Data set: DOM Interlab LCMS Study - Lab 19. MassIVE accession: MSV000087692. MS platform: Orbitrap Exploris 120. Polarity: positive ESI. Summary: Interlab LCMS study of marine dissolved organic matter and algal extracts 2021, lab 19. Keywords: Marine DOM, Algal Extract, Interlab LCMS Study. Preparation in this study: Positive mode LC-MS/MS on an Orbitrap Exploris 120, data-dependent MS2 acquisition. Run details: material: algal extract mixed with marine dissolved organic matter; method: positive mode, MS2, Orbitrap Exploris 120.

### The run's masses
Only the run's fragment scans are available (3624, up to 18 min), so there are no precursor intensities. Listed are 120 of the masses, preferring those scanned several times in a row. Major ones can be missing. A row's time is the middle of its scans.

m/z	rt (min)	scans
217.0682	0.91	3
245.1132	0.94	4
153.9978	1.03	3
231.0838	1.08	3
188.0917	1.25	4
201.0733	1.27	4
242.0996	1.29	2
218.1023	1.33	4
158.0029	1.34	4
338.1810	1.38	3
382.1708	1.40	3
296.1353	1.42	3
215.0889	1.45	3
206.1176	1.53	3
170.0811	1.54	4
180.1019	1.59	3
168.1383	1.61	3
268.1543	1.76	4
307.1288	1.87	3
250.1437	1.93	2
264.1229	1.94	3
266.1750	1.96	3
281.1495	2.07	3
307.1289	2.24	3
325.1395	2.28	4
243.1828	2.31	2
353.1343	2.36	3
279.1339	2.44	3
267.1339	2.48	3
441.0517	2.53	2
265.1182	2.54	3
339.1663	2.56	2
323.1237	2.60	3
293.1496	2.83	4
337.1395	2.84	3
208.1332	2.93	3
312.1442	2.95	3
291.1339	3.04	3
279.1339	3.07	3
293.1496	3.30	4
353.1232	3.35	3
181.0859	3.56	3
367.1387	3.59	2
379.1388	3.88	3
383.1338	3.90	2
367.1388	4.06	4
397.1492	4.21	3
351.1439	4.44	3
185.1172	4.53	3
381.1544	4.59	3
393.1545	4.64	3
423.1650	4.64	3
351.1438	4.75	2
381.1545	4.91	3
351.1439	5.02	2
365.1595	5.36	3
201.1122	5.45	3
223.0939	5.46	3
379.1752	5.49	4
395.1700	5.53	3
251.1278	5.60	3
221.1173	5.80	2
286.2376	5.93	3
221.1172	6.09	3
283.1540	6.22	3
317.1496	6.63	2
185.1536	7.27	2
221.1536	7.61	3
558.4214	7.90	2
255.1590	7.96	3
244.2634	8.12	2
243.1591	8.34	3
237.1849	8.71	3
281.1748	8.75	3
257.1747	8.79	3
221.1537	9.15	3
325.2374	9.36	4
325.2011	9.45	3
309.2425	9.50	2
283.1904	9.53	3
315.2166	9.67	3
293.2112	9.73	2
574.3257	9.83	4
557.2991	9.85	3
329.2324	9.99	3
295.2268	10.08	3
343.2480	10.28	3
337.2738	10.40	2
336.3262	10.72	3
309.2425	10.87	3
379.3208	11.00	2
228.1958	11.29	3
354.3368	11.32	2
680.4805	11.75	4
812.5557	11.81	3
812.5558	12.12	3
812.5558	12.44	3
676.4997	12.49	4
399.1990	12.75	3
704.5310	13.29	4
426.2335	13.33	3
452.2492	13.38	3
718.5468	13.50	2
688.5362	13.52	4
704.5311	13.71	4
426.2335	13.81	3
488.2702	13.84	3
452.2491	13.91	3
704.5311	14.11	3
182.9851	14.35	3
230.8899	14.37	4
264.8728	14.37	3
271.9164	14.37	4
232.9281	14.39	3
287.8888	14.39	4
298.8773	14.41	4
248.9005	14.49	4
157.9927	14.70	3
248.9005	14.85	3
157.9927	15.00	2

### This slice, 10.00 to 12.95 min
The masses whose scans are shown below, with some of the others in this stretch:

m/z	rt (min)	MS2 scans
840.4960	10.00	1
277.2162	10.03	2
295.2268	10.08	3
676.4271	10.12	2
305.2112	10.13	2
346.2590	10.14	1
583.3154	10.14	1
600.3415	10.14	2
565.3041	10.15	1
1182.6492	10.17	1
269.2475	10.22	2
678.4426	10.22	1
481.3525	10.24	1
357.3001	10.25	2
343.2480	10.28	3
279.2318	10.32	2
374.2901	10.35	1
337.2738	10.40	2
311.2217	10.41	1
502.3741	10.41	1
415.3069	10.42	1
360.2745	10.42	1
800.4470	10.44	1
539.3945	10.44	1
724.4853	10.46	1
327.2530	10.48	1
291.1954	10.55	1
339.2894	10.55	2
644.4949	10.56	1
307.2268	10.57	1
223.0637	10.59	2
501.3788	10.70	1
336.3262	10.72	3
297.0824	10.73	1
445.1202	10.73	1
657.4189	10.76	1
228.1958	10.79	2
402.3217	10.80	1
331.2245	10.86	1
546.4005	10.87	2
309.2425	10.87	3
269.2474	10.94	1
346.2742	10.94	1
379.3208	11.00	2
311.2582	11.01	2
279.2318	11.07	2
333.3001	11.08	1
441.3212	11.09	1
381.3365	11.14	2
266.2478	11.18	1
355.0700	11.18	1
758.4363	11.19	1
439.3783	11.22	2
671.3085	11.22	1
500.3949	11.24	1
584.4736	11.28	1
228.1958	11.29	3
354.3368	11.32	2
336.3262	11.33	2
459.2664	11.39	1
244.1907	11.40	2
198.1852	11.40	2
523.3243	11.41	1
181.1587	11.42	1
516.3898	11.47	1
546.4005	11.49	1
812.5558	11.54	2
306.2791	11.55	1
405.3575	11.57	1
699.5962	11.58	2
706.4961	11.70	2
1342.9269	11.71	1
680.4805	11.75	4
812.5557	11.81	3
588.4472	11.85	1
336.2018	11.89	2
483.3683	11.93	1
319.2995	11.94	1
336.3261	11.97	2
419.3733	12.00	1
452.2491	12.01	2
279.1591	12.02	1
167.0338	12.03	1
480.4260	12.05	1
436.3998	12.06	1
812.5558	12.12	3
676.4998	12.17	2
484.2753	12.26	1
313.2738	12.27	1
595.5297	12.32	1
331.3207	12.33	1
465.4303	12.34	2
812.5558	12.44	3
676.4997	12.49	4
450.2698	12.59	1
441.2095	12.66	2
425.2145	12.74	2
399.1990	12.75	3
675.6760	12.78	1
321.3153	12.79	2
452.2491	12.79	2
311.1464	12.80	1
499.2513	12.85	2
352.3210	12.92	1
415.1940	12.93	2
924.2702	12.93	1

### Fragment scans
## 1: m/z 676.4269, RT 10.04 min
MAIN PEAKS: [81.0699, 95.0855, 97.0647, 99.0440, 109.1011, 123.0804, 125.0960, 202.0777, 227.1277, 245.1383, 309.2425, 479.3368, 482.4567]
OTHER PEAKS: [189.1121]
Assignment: Ion formula probably C34H62NO12+.
Assigned peaks: 482.4567: C30H60NO3+; 479.3368: C28H47O6+; 309.2425: C19H33O3+; 245.1383: C12H21O5+; 227.1277: C12H19O4+; 189.1121: C9H17O4+; 125.0960: C8H13O+; 109.1011: C8H13+; 99.0440: C5H7O2+; 97.0647: C6H9O+; 95.0855: C7H11+; 81.0699: C6H9+

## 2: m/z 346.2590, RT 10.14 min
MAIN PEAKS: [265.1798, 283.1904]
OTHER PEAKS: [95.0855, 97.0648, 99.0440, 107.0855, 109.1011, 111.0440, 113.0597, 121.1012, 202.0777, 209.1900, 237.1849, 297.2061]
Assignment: C18H36NO5+; most likely C18H32O5 as [M+NH4]+. No structure assigned.
Assigned peaks: 297.2061: C17H29O4+; 283.1904: C16H27O4+; 265.1798: C16H25O3+; 237.1849: C15H25O2+; 209.1900: C14H25O+; 113.0597: C6H9O2+; 111.0440: C6H7O2+; 109.1011: C8H13+; 107.0855: C8H11+; 99.0440: C5H7O2+; 97.0648: C6H9O+; 95.0855: C7H11+

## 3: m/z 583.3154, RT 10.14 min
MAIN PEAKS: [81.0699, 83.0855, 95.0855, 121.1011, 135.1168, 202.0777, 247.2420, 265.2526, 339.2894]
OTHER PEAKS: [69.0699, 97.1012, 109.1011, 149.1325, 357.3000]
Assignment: A weak lead: SQMG 18:1, C27H50O11S, [M+H]+.
Assigned peaks: 357.3000: C21H41O4+; 339.2894: C21H39O3+; 265.2526: C18H33O+; 247.2420: C18H31+; 149.1325: C11H17+; 135.1168: C10H15+; 109.1011: C8H13+; 97.1012: C7H13+; 95.0855: C7H11+; 83.0855: C6H11+; 81.0699: C6H9+; 69.0699: C5H9+

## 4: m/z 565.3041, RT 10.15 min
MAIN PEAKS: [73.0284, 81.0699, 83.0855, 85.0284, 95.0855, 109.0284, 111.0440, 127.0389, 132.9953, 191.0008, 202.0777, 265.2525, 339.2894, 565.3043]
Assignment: Comes out with scan 3, and the two masses fit one molecule, C27H50O11S, as [M+H]+ there and [M+H-H2O]+ here. The ion is then C27H49O10S+.
Assigned peaks: 565.3043: C27H49O10S+ precursor; 339.2894: C21H39O3+; 265.2525: C18H33O+; 191.0008: C6H7O5S+; 132.9953: C4H5O3S+; 127.0389: C6H7O3+; 111.0440: C6H7O2+; 109.0284: C6H5O2+; 95.0855: C7H11+; 85.0284: C4H5O2+; 83.0855: C6H11+; 81.0699: C6H9+; 73.0284: C3H5O2+

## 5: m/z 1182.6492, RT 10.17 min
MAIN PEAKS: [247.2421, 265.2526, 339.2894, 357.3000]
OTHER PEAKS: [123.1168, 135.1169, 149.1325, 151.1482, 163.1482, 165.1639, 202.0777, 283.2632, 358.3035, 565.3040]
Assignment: Elutes with scan 3, and together they fit one molecule, C27H50O11S, as [M+H]+ there and [2M+NH4]+ here. A weak lead: SQMG 18:1, C27H50O11S, [2M+NH4]+. This ion alone may not settle the call.
Assigned peaks: 357.3000: C21H41O4+; 339.2894: C21H39O3+; 283.2632: C18H35O2+; 265.2526: C18H33O+; 247.2421: C18H31+; 165.1639: C12H21+; 163.1482: C12H19+; 151.1482: C11H19+; 149.1325: C11H17+; 135.1169: C10H15+

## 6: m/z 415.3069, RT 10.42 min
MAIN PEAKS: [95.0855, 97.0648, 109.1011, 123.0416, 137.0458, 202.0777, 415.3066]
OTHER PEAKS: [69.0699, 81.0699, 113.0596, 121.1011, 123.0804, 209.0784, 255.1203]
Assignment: Fragments with one fitting formula: 137.0458 C5H5N4O+, 113.0596 C6H9O2+, 109.1011 C8H13+, 97.0648 C6H9O+, 95.0855 C7H11+, 81.0699 C6H9+, 69.0699 C5H9+. Ranked ion formulas (unconfirmed): C24H39N4O2+ 0.25.

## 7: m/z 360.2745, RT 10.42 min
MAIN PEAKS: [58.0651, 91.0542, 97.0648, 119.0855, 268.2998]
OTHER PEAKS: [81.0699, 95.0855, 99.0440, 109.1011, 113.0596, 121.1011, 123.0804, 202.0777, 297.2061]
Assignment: Ion formula probably C19H38NO5+.
Assigned peaks: 297.2061: C17H29O4+; 119.0855: C9H11+; 113.0596: C6H9O2+; 109.1011: C8H13+; 99.0440: C5H7O2+; 97.0648: C6H9O+; 95.0855: C7H11+; 91.0542: C7H7+; 81.0699: C6H9+; 58.0651: C3H8N+

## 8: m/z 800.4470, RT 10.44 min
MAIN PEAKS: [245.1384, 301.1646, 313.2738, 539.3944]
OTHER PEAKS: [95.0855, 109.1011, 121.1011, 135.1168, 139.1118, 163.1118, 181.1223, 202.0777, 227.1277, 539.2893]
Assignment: A weak lead: SQDG 28:2;O3, C37H66O15S, [M+NH4]+.
Assigned peaks: 539.3944: C31H55O7+; 539.2893: C25H47O10S+; 313.2738: C19H37O3+; 301.1646: C15H25O6+; 245.1384: C12H21O5+; 227.1277: C12H19O4+; 181.1223: C11H17O2+; 163.1118: C11H15O+; 139.1118: C9H15O+; 135.1168: C10H15+; 109.1011: C8H13+; 95.0855: C7H11+

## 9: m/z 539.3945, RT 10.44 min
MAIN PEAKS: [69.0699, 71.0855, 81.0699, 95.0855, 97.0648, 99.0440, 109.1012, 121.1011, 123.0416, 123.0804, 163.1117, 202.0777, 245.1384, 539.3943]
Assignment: Fragments with one fitting formula: 163.1117 C11H15O+, 109.1012 C8H13+, 99.0440 C5H7O2+, 97.0648 C6H9O+, 95.0855 C7H11+, 81.0699 C6H9+, 71.0855 C5H11+, 69.0699 C5H9+.

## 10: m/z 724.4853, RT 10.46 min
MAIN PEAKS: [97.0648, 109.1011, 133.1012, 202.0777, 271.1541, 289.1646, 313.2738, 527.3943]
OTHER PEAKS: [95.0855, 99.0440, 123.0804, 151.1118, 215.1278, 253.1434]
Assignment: A weak lead: MGDG 27:1;O3, C36H66O13, [M+NH4]+.
Assigned peaks: 527.3943: C30H55O7+; 313.2738: C19H37O3+; 289.1646: C14H25O6+; 271.1541: C14H23O5+; 253.1434: C14H21O4+; 215.1278: C11H19O4+; 151.1118: C10H15O+; 133.1012: C10H13+; 109.1011: C8H13+; 99.0440: C5H7O2+; 97.0648: C6H9O+; 95.0855: C7H11+

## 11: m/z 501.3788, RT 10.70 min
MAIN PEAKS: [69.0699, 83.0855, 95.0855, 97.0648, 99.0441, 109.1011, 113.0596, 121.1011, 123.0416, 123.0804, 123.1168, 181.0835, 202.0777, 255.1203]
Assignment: Fragments with one fitting formula: 113.0596 C6H9O2+, 109.1011 C8H13+, 99.0441 C5H7O2+, 97.0648 C6H9O+, 95.0855 C7H11+, 83.0855 C6H11+, 69.0699 C5H9+.

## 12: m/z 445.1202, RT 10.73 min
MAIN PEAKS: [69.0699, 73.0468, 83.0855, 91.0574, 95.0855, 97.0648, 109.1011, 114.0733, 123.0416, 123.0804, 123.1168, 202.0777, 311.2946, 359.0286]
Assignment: Fragments with one fitting formula: 109.1011 C8H13+, 97.0648 C6H9O+, 95.0855 C7H11+, 83.0855 C6H11+, 69.0699 C5H9+.

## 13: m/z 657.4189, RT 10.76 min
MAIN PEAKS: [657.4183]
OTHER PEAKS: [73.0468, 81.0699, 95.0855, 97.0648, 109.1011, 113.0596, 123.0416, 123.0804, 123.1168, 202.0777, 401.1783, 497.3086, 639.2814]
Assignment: Ion formula probably C33H62NaO11+. This ion alone may not settle the call.
Assigned peaks: 657.4183: C33H62NaO11+ precursor; 497.3086: C25H46NaO8+; 401.1783: C17H30NaO9+; 123.0416: C5H8NaO2+; 113.0596: C6H9O2+; 109.1011: C8H13+; 97.0648: C6H9O+; 95.0855: C7H11+; 81.0699: C6H9+

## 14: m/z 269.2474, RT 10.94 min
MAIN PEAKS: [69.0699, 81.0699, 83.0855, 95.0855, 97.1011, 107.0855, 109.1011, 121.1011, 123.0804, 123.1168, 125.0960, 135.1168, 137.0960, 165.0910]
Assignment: C17H33O2+; most likely C17H32O2 as [M+H]+. No structure assigned.
Assigned peaks: 135.1168: C10H15+; 125.0960: C8H13O+; 109.1011: C8H13+; 107.0855: C8H11+; 97.1011: C7H13+; 95.0855: C7H11+; 83.0855: C6H11+; 81.0699: C6H9+; 69.0699: C5H9+

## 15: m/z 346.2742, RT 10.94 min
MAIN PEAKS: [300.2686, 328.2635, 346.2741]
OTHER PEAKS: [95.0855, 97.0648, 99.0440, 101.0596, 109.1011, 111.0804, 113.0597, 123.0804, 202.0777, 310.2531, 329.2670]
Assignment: The ion is C22H36NO2+.
Assigned peaks: 346.2741: C22H36NO2+ precursor; 328.2635: C22H34NO+; 310.2531: C22H32N+; 300.2686: C21H34N+; 113.0597: C6H9O2+; 97.0648: C6H9O+; 95.0855: C7H11+

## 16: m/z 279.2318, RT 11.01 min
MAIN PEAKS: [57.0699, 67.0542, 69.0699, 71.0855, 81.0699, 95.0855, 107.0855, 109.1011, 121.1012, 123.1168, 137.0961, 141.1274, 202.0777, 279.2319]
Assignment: The ion is C18H31O2+. Class: Fatty Acyls.
Assigned peaks: 279.2319: C18H31O2+ precursor; 141.1274: C9H17O+; 109.1011: C8H13+; 107.0855: C8H11+; 95.0855: C7H11+; 81.0699: C6H9+; 71.0855: C5H11+; 69.0699: C5H9+; 67.0542: C5H7+; 57.0699: C4H9+

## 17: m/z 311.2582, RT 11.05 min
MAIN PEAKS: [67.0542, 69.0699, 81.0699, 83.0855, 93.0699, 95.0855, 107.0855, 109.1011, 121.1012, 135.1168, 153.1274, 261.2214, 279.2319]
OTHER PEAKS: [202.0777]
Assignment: The ion is C19H35O3+.
Assigned peaks: 279.2319: C18H31O2+; 261.2214: C18H29O+; 153.1274: C10H17O+; 135.1168: C10H15+; 109.1011: C8H13+; 107.0855: C8H11+; 95.0855: C7H11+; 93.0699: C7H9+; 83.0855: C6H11+; 81.0699: C6H9+; 69.0699: C5H9+; 67.0542: C5H7+

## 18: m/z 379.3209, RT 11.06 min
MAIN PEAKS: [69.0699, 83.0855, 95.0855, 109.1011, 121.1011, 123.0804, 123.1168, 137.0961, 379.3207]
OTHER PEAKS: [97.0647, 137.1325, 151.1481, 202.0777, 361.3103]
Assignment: Ion formula probably C24H43O3+.
Assigned peaks: 379.3207: C24H43O3+ precursor; 361.3103: C24H41O2+; 151.1481: C11H19+; 137.1325: C10H17+; 109.1011: C8H13+; 97.0647: C6H9O+; 95.0855: C7H11+; 83.0855: C6H11+; 69.0699: C5H9+

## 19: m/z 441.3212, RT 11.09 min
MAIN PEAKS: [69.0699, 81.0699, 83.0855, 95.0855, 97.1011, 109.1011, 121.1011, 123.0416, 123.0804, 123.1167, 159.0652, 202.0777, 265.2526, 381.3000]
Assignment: Ion formula probably C25H45O6+.
Assigned peaks: 381.3000: C23H41O4+; 265.2526: C18H33O+; 159.0652: C7H11O4+; 109.1011: C8H13+; 97.1011: C7H13+; 95.0855: C7H11+; 83.0855: C6H11+; 81.0699: C6H9+; 69.0699: C5H9+

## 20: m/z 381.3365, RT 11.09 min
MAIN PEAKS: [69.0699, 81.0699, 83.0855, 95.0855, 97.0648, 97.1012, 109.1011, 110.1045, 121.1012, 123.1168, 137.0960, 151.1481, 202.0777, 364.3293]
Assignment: C24H45O3+; most likely C24H44O3 as [M+H]+. No structure assigned.
Assigned peaks: 151.1481: C11H19+; 109.1011: C8H13+; 97.1012: C7H13+; 97.0648: C6H9O+; 95.0855: C7H11+; 83.0855: C6H11+; 81.0699: C6H9+; 69.0699: C5H9+

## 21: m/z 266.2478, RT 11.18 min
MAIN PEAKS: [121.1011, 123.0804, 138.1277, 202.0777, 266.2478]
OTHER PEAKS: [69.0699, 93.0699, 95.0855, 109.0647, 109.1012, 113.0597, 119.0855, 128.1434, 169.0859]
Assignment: The ion is C17H32NO+.
Assigned peaks: 266.2478: C17H32NO+ precursor; 138.1277: C9H16N+; 128.1434: C8H18N+; 119.0855: C9H11+; 109.1012: C8H13+; 109.0647: C7H9O+; 95.0855: C7H11+; 93.0699: C7H9+; 69.0699: C5H9+

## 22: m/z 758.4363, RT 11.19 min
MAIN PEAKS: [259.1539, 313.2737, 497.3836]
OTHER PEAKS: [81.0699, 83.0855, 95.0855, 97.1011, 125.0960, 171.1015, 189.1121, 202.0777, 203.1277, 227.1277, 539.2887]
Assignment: C35H68NO14S+; most likely C35H64O14S as [M+NH4]+. No structure assigned. Class: Glycerolipids.
Assigned peaks: 539.2887: C25H47O10S+; 497.3836: C29H53O6+; 313.2737: C19H37O3+; 259.1539: C13H23O5+; 227.1277: C12H19O4+; 203.1277: C10H19O4+; 189.1121: C9H17O4+; 171.1015: C9H15O3+; 125.0960: C8H13O+; 97.1011: C7H13+; 95.0855: C7H11+; 83.0855: C6H11+; 81.0699: C6H9+

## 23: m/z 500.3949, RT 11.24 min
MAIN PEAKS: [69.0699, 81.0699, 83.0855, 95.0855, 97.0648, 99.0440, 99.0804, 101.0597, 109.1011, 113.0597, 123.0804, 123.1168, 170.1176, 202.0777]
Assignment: Level 4: C28H53NO6 | [M+H]+.
Assigned peaks: 170.1176: C9H16NO2+; 113.0597: C6H9O2+; 109.1011: C8H13+; 101.0597: C5H9O2+; 99.0804: C6H11O+; 99.0440: C5H7O2+; 97.0648: C6H9O+; 95.0855: C7H11+; 83.0855: C6H11+; 81.0699: C6H9+; 69.0699: C5H9+

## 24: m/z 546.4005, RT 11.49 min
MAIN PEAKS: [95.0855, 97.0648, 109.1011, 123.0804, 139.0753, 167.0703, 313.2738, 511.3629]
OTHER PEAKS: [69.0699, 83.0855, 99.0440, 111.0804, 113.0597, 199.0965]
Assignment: Ion formula probably C29H56NO8+.
Assigned peaks: 511.3629: C29H51O7+; 313.2738: C19H37O3+; 199.0965: C10H15O4+; 167.0703: C9H11O3+; 139.0753: C8H11O2+; 113.0597: C6H9O2+; 111.0804: C7H11O+; 109.1011: C8H13+; 99.0440: C5H7O2+; 97.0648: C6H9O+; 95.0855: C7H11+; 83.0855: C6H11+; 69.0699: C5H9+

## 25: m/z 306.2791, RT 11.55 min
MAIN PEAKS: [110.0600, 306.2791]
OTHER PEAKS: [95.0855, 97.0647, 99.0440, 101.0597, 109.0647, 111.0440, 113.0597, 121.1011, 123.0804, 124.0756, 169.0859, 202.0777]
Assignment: [M+H]+ of C20H35NO; probably 4-(tetradecylamino)phenol, CCCCCCCCCCCCCCNc1ccc(O)cc1 or a near isomer.
Ranked candidates for C20H35NO [M+H]+: 4-(tetradecylamino)phenol, CCCCCCCCCCCCCCNc1ccc(O)cc1 36%; 4-(12-methyltridecylamino)phenol, CC(C)CCCCCCCCCCCNc1ccc(O)cc1 5%; CCCCCCCCCCCCCNc1ccc(OC)cc1 3%; none of these 56%
Assigned peaks: 306.2791: C20H36NO+ precursor; 124.0756: C7H10NO+; 110.0600: C6H8NO+; 109.0647: C7H9O+; 97.0647: C6H9O+; 95.0855: C7H11+

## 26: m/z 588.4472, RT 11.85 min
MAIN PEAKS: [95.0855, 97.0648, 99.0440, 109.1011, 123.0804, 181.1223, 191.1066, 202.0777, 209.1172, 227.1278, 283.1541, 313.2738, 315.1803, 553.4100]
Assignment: [M+NH4]+ of C32H58O8; a weak lead is CCCCCCCCCCCC(=O)OCC(COC(=O)CCCCCCCCCCC)OC(=O)CCC(=O)OC or something close to it.
Assigned peaks: 553.4100: C32H57O7+; 315.1803: C16H27O6+; 313.2738: C19H37O3+; 283.1541: C15H23O5+; 227.1278: C12H19O4+; 209.1172: C12H17O3+; 191.1066: C12H15O2+; 181.1223: C11H17O2+; 109.1011: C8H13+; 99.0440: C5H7O2+; 97.0648: C6H9O+; 95.0855: C7H11+

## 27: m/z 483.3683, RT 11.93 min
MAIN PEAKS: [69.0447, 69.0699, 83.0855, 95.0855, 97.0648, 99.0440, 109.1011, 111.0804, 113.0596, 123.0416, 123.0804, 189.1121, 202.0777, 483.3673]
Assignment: Fragments with one fitting formula: 113.0596 C6H9O2+, 111.0804 C7H11O+, 109.1011 C8H13+, 99.0440 C5H7O2+, 97.0648 C6H9O+, 95.0855 C7H11+, 83.0855 C6H11+, 69.0699 C5H9+, 69.0447 C3H5N2+.

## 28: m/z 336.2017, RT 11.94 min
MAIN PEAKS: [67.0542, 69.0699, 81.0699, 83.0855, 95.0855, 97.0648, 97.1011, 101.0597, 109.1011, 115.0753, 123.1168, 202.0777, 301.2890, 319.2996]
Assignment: C15H30NO7+; most likely C15H26O7 as [M+NH4]+. No structure assigned. A better scan would help confirm this.
Assigned peaks: 115.0753: C6H11O2+; 109.1011: C8H13+; 101.0597: C5H9O2+; 97.1011: C7H13+; 97.0648: C6H9O+; 95.0855: C7H11+; 83.0855: C6H11+; 81.0699: C6H9+; 69.0699: C5H9+; 67.0542: C5H7+

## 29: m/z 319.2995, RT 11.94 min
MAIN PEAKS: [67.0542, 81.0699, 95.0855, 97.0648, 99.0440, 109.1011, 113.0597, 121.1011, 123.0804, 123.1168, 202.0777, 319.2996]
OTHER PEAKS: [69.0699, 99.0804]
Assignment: C22H39O+; most likely C22H40O2 as [M+H-H2O]+. No structure assigned. Class: Fatty Acyls.
Assigned peaks: 319.2996: C22H39O+ precursor; 109.1011: C8H13+; 99.0804: C6H11O+; 97.0648: C6H9O+; 95.0855: C7H11+; 81.0699: C6H9+; 69.0699: C5H9+; 67.0542: C5H7+

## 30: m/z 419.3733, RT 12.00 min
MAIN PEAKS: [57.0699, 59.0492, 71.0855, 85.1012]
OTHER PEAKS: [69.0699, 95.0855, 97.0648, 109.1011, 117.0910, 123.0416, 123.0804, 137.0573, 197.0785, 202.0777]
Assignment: Ion formula probably C24H51O5+.
Ranked candidates for C24H50O5 [M+H]+: CCCCCCCCCCCCOCC(C)OCC(C)OCC(C)OCC(C)O 37%; 2-[2-[2-(2-dodecoxypropoxy)propoxy]propoxy]propan-1-ol, CCCCCCCCCCCCOC(C)COC(C)COC(C)COC(C)CO 5%; none of these 58%
Assigned peaks: 117.0910: C6H13O2+; 109.1011: C8H13+; 97.0648: C6H9O+; 95.0855: C7H11+; 85.1012: C6H13+; 71.0855: C5H11+; 69.0699: C5H9+; 59.0492: C3H7O+; 57.0699: C4H9+

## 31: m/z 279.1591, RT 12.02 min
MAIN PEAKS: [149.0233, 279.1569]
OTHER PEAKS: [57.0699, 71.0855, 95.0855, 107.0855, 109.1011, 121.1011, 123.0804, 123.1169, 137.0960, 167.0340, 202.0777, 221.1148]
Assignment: C16H23O4+; most likely C16H22O4 as [M+H]+. No structure assigned. Class: Benzene and substituted derivatives.
Assigned peaks: 279.1569: C16H23O4+ precursor; 167.0340: C8H7O4+; 149.0233: C8H5O3+; 109.1011: C8H13+; 107.0855: C8H11+; 95.0855: C7H11+; 71.0855: C5H11+; 57.0699: C4H9+

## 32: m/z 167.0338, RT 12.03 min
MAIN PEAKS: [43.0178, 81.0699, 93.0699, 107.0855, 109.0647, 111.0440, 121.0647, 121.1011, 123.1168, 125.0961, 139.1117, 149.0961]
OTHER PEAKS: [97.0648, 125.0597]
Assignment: C8H7O4+; most likely C8H6O4 as [M+H]+. No structure assigned. Some main peaks are unassigned, so the spectrum may be mixed.

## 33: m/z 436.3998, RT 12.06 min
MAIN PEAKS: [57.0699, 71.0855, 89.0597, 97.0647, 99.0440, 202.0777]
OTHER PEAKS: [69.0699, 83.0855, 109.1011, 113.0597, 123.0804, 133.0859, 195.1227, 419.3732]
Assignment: [M+NH4]+ of C24H50O5; a weak lead is 2-[2-[2-(2-hexadecoxyethoxy)ethoxy]ethoxy]ethanol, CCCCCCCCCCCCCCCCOCCOCCOCCOCCO or something close to it. Class: Organooxygen compounds. A better scan would help confirm this.
Ranked candidates for C24H50O5 [M+NH4]+: 2-[2-[2-(2-hexadecoxyethoxy)ethoxy]ethoxy]ethanol, CCCCCCCCCCCCCCCCOCCOCCOCCOCCO 38%; none of these 62%
Assigned peaks: 419.3732: C24H51O5+; 195.1227: C8H19O5+; 113.0597: C6H9O2+; 109.1011: C8H13+; 99.0440: C5H7O2+; 97.0647: C6H9O+; 83.0855: C6H11+; 71.0855: C5H11+; 69.0699: C5H9+; 57.0699: C4H9+

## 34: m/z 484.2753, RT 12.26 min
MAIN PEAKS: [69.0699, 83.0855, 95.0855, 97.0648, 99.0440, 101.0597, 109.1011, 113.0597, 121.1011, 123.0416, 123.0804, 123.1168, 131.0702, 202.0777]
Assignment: Ion formula probably C21H42NO11+.
Assigned peaks: 131.0702: C6H11O3+; 113.0597: C6H9O2+; 109.1011: C8H13+; 101.0597: C5H9O2+; 99.0440: C5H7O2+; 97.0648: C6H9O+; 95.0855: C7H11+; 83.0855: C6H11+; 69.0699: C5H9+

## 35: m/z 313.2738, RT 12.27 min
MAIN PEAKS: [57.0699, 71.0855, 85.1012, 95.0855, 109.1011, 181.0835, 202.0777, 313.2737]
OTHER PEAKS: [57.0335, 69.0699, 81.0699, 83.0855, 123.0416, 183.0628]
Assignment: The ion is C19H37O3+.
Assigned peaks: 313.2737: C19H37O3+ precursor; 109.1011: C8H13+; 95.0855: C7H11+; 85.1012: C6H13+; 83.0855: C6H11+; 81.0699: C6H9+; 71.0855: C5H11+; 69.0699: C5H9+; 57.0699: C4H9+; 57.0335: C3H5O+

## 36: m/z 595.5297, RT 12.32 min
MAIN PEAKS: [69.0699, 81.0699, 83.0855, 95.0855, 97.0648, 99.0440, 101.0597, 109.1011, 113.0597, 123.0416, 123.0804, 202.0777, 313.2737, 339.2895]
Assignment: Ion formula probably C37H71O5+.
Assigned peaks: 339.2895: C21H39O3+; 313.2737: C19H37O3+; 113.0597: C6H9O2+; 109.1011: C8H13+; 101.0597: C5H9O2+; 99.0440: C5H7O2+; 97.0648: C6H9O+; 95.0855: C7H11+; 83.0855: C6H11+; 81.0699: C6H9+; 69.0699: C5H9+

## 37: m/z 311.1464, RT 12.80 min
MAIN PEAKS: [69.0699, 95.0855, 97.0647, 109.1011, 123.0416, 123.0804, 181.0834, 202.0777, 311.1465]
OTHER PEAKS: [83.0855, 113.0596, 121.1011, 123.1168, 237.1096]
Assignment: Ion formula probably C14H24NaO6+.
Assigned peaks: 311.1465: C14H24NaO6+ precursor; 237.1096: C11H18NaO4+; 181.0834: C8H14NaO3+; 123.0416: C5H8NaO2+; 113.0596: C6H9O2+; 109.1011: C8H13+; 97.0647: C6H9O+; 95.0855: C7H11+; 83.0855: C6H11+; 69.0699: C5H9+

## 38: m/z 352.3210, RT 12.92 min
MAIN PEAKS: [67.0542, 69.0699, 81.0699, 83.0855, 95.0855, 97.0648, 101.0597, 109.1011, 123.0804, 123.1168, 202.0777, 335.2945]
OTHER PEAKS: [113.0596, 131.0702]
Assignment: C22H42NO2+; most likely C22H38O2 as [M+NH4]+. No structure assigned. Class: Fatty Acyls.
Assigned peaks: 335.2945: C22H39O2+; 113.0596: C6H9O2+; 109.1011: C8H13+; 101.0597: C5H9O2+; 97.0648: C6H9O+; 95.0855: C7H11+; 83.0855: C6H11+; 81.0699: C6H9+; 69.0699: C5H9+; 67.0542: C5H7+

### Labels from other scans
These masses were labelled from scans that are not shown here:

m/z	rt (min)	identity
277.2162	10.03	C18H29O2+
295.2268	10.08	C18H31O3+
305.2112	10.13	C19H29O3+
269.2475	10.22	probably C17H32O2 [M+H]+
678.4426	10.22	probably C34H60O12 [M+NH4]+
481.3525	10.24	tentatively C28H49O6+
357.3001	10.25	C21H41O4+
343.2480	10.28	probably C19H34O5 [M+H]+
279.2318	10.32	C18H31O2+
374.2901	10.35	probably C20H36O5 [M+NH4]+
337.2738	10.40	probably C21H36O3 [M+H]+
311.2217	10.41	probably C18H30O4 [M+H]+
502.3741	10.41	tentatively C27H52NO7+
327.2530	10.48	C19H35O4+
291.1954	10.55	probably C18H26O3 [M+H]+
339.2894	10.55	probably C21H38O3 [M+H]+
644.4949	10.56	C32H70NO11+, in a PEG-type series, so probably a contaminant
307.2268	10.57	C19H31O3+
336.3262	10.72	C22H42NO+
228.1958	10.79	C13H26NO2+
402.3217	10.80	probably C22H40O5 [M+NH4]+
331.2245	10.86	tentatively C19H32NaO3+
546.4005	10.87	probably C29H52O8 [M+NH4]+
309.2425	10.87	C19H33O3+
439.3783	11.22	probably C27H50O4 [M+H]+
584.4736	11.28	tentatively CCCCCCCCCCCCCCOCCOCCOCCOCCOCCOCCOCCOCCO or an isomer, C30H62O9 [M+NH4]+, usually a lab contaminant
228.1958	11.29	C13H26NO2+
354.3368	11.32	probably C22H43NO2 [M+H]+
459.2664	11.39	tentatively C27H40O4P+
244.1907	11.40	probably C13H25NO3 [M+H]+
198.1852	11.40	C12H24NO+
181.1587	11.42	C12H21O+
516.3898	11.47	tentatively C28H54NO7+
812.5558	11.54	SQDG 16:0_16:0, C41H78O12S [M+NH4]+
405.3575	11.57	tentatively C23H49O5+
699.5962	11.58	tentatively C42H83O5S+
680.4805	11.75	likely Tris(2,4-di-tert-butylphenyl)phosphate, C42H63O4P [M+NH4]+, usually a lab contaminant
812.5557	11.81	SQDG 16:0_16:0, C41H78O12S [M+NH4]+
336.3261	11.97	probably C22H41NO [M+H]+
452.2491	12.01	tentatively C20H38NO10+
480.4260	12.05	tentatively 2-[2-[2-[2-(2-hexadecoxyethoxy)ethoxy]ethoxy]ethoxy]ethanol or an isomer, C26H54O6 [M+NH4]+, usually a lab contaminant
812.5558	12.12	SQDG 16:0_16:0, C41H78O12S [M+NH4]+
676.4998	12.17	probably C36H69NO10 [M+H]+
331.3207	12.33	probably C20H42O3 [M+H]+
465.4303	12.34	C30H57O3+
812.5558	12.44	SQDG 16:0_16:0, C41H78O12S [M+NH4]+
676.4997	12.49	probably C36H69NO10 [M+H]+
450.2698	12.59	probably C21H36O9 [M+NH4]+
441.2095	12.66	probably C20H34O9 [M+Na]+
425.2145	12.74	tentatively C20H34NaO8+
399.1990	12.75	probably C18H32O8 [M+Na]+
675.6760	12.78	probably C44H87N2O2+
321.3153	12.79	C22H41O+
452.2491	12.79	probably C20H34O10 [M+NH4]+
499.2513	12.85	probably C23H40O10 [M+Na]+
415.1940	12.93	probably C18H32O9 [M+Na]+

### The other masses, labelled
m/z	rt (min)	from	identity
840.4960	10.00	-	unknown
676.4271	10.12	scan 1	tentatively C34H62NO12+
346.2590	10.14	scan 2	probably C18H32O5 [M+NH4]+
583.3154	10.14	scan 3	tentatively SQMG 18:1, C27H50O11S [M+H]+
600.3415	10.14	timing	probably [M+NH4]+ of the molecule that gives 583.3154 (tentatively SQMG 18:1)
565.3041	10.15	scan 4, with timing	probably [M+H-H2O]+ of the molecule that gives 583.3154 (tentatively SQMG 18:1)
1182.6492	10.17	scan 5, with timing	probably [2M+NH4]+ of the molecule that gives 583.3154 (tentatively SQMG 18:1)
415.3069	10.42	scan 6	unknown
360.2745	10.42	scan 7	tentatively C19H38NO5+
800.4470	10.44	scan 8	tentatively SQDG 28:2;O3, C37H66O15S [M+NH4]+
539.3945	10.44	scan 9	unknown
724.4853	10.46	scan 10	tentatively MGDG 27:1;O3, C36H66O13 [M+NH4]+
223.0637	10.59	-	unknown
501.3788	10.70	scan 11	unknown
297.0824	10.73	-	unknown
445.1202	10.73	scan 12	unknown
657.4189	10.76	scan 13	tentatively C33H62NaO11+
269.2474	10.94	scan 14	probably C17H32O2 [M+H]+
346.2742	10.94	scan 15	C22H36NO2+
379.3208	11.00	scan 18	tentatively C24H43O3+
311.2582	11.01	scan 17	C19H35O3+
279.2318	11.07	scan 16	C18H31O2+
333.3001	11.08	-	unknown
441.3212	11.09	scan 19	tentatively C25H45O6+
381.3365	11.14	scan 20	probably C24H44O3 [M+H]+
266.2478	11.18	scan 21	C17H32NO+
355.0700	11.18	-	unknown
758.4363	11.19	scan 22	probably C35H64O14S [M+NH4]+
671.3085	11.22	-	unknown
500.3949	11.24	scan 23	probably C28H53NO6 [M+H]+
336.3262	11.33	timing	probably [M+H-H2O]+ of the molecule that gives 354.3368 (C22H43NO2)
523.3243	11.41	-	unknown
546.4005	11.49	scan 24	tentatively C29H56NO8+
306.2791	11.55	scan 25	likely 4-(tetradecylamino)phenol or an isomer, C20H35NO [M+H]+
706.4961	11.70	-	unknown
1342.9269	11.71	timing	probably [2M+NH4]+ of the molecule that gives 680.4805 (likely Tris(2,4-di-tert-butylphenyl)phosphate), usually a lab contaminant
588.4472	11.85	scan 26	tentatively CCCCCCCCCCCC(=O)OCC(COC(=O)CCCCCCCCCCC)OC(=O)CCC(=O)OC or an isomer, C32H58O8 [M+NH4]+
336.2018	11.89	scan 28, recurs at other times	probably C15H26O7 [M+NH4]+ (perhaps background, or a peak's tail)
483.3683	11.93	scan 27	unknown
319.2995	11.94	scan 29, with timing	probably [M+H-NH3]+ of the molecule that gives 336.3261 (C22H41NO)
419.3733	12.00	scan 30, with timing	probably [M+H]+ of the molecule that gives 436.3998 (C24H50O5), usually a lab contaminant
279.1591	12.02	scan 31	probably C16H22O4 [M+H]+
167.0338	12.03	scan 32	probably C8H6O4 [M+H]+ (the spectrum may be mixed)
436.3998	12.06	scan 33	tentatively 2-[2-[2-(2-hexadecoxyethoxy)ethoxy]ethoxy]ethanol or an isomer, C24H50O5 [M+NH4]+, usually a lab contaminant
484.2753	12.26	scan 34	tentatively C21H42NO11+
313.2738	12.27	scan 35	C19H37O3+
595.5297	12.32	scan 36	tentatively C37H71O5+
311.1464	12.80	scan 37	tentatively C14H24NaO6+
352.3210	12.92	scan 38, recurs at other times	probably C22H38O2 [M+NH4]+ (perhaps background, or a peak's tail)
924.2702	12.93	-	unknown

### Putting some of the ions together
- At 10.14 min, 4 masses probably come from one molecule, tentatively SQMG 18:1 (C27H50O11S): 583.3154 [M+H]+, 600.3415 [M+NH4]+, 565.3041 [M+H-H2O]+ and 1182.6492 [2M+NH4]+.
- At 11.32 min, 2 masses probably come from one molecule, C22H43NO2: 354.3368 [M+H]+ and 336.3262 [M+H-H2O]+.
- At 11.75 min, 2 masses probably come from one molecule, likely Tris(2,4-di-tert-butylphenyl)phosphate (C42H63O4P), usually a lab contaminant: 680.4805 [M+NH4]+ and 1342.9269 [2M+NH4]+.
- At 11.97 min, 2 masses probably come from one molecule, C22H41NO: 336.3261 [M+H]+ and 319.2995 [M+H-NH3]+.
- At 12.06 min, 2 masses probably come from one molecule, tentatively 2-[2-[2-(2-hexadecoxyethoxy)ethoxy]ethoxy]ethanol or an isomer (C24H50O5), usually a lab contaminant: 436.3998 [M+NH4]+ and 419.3733 [M+H]+.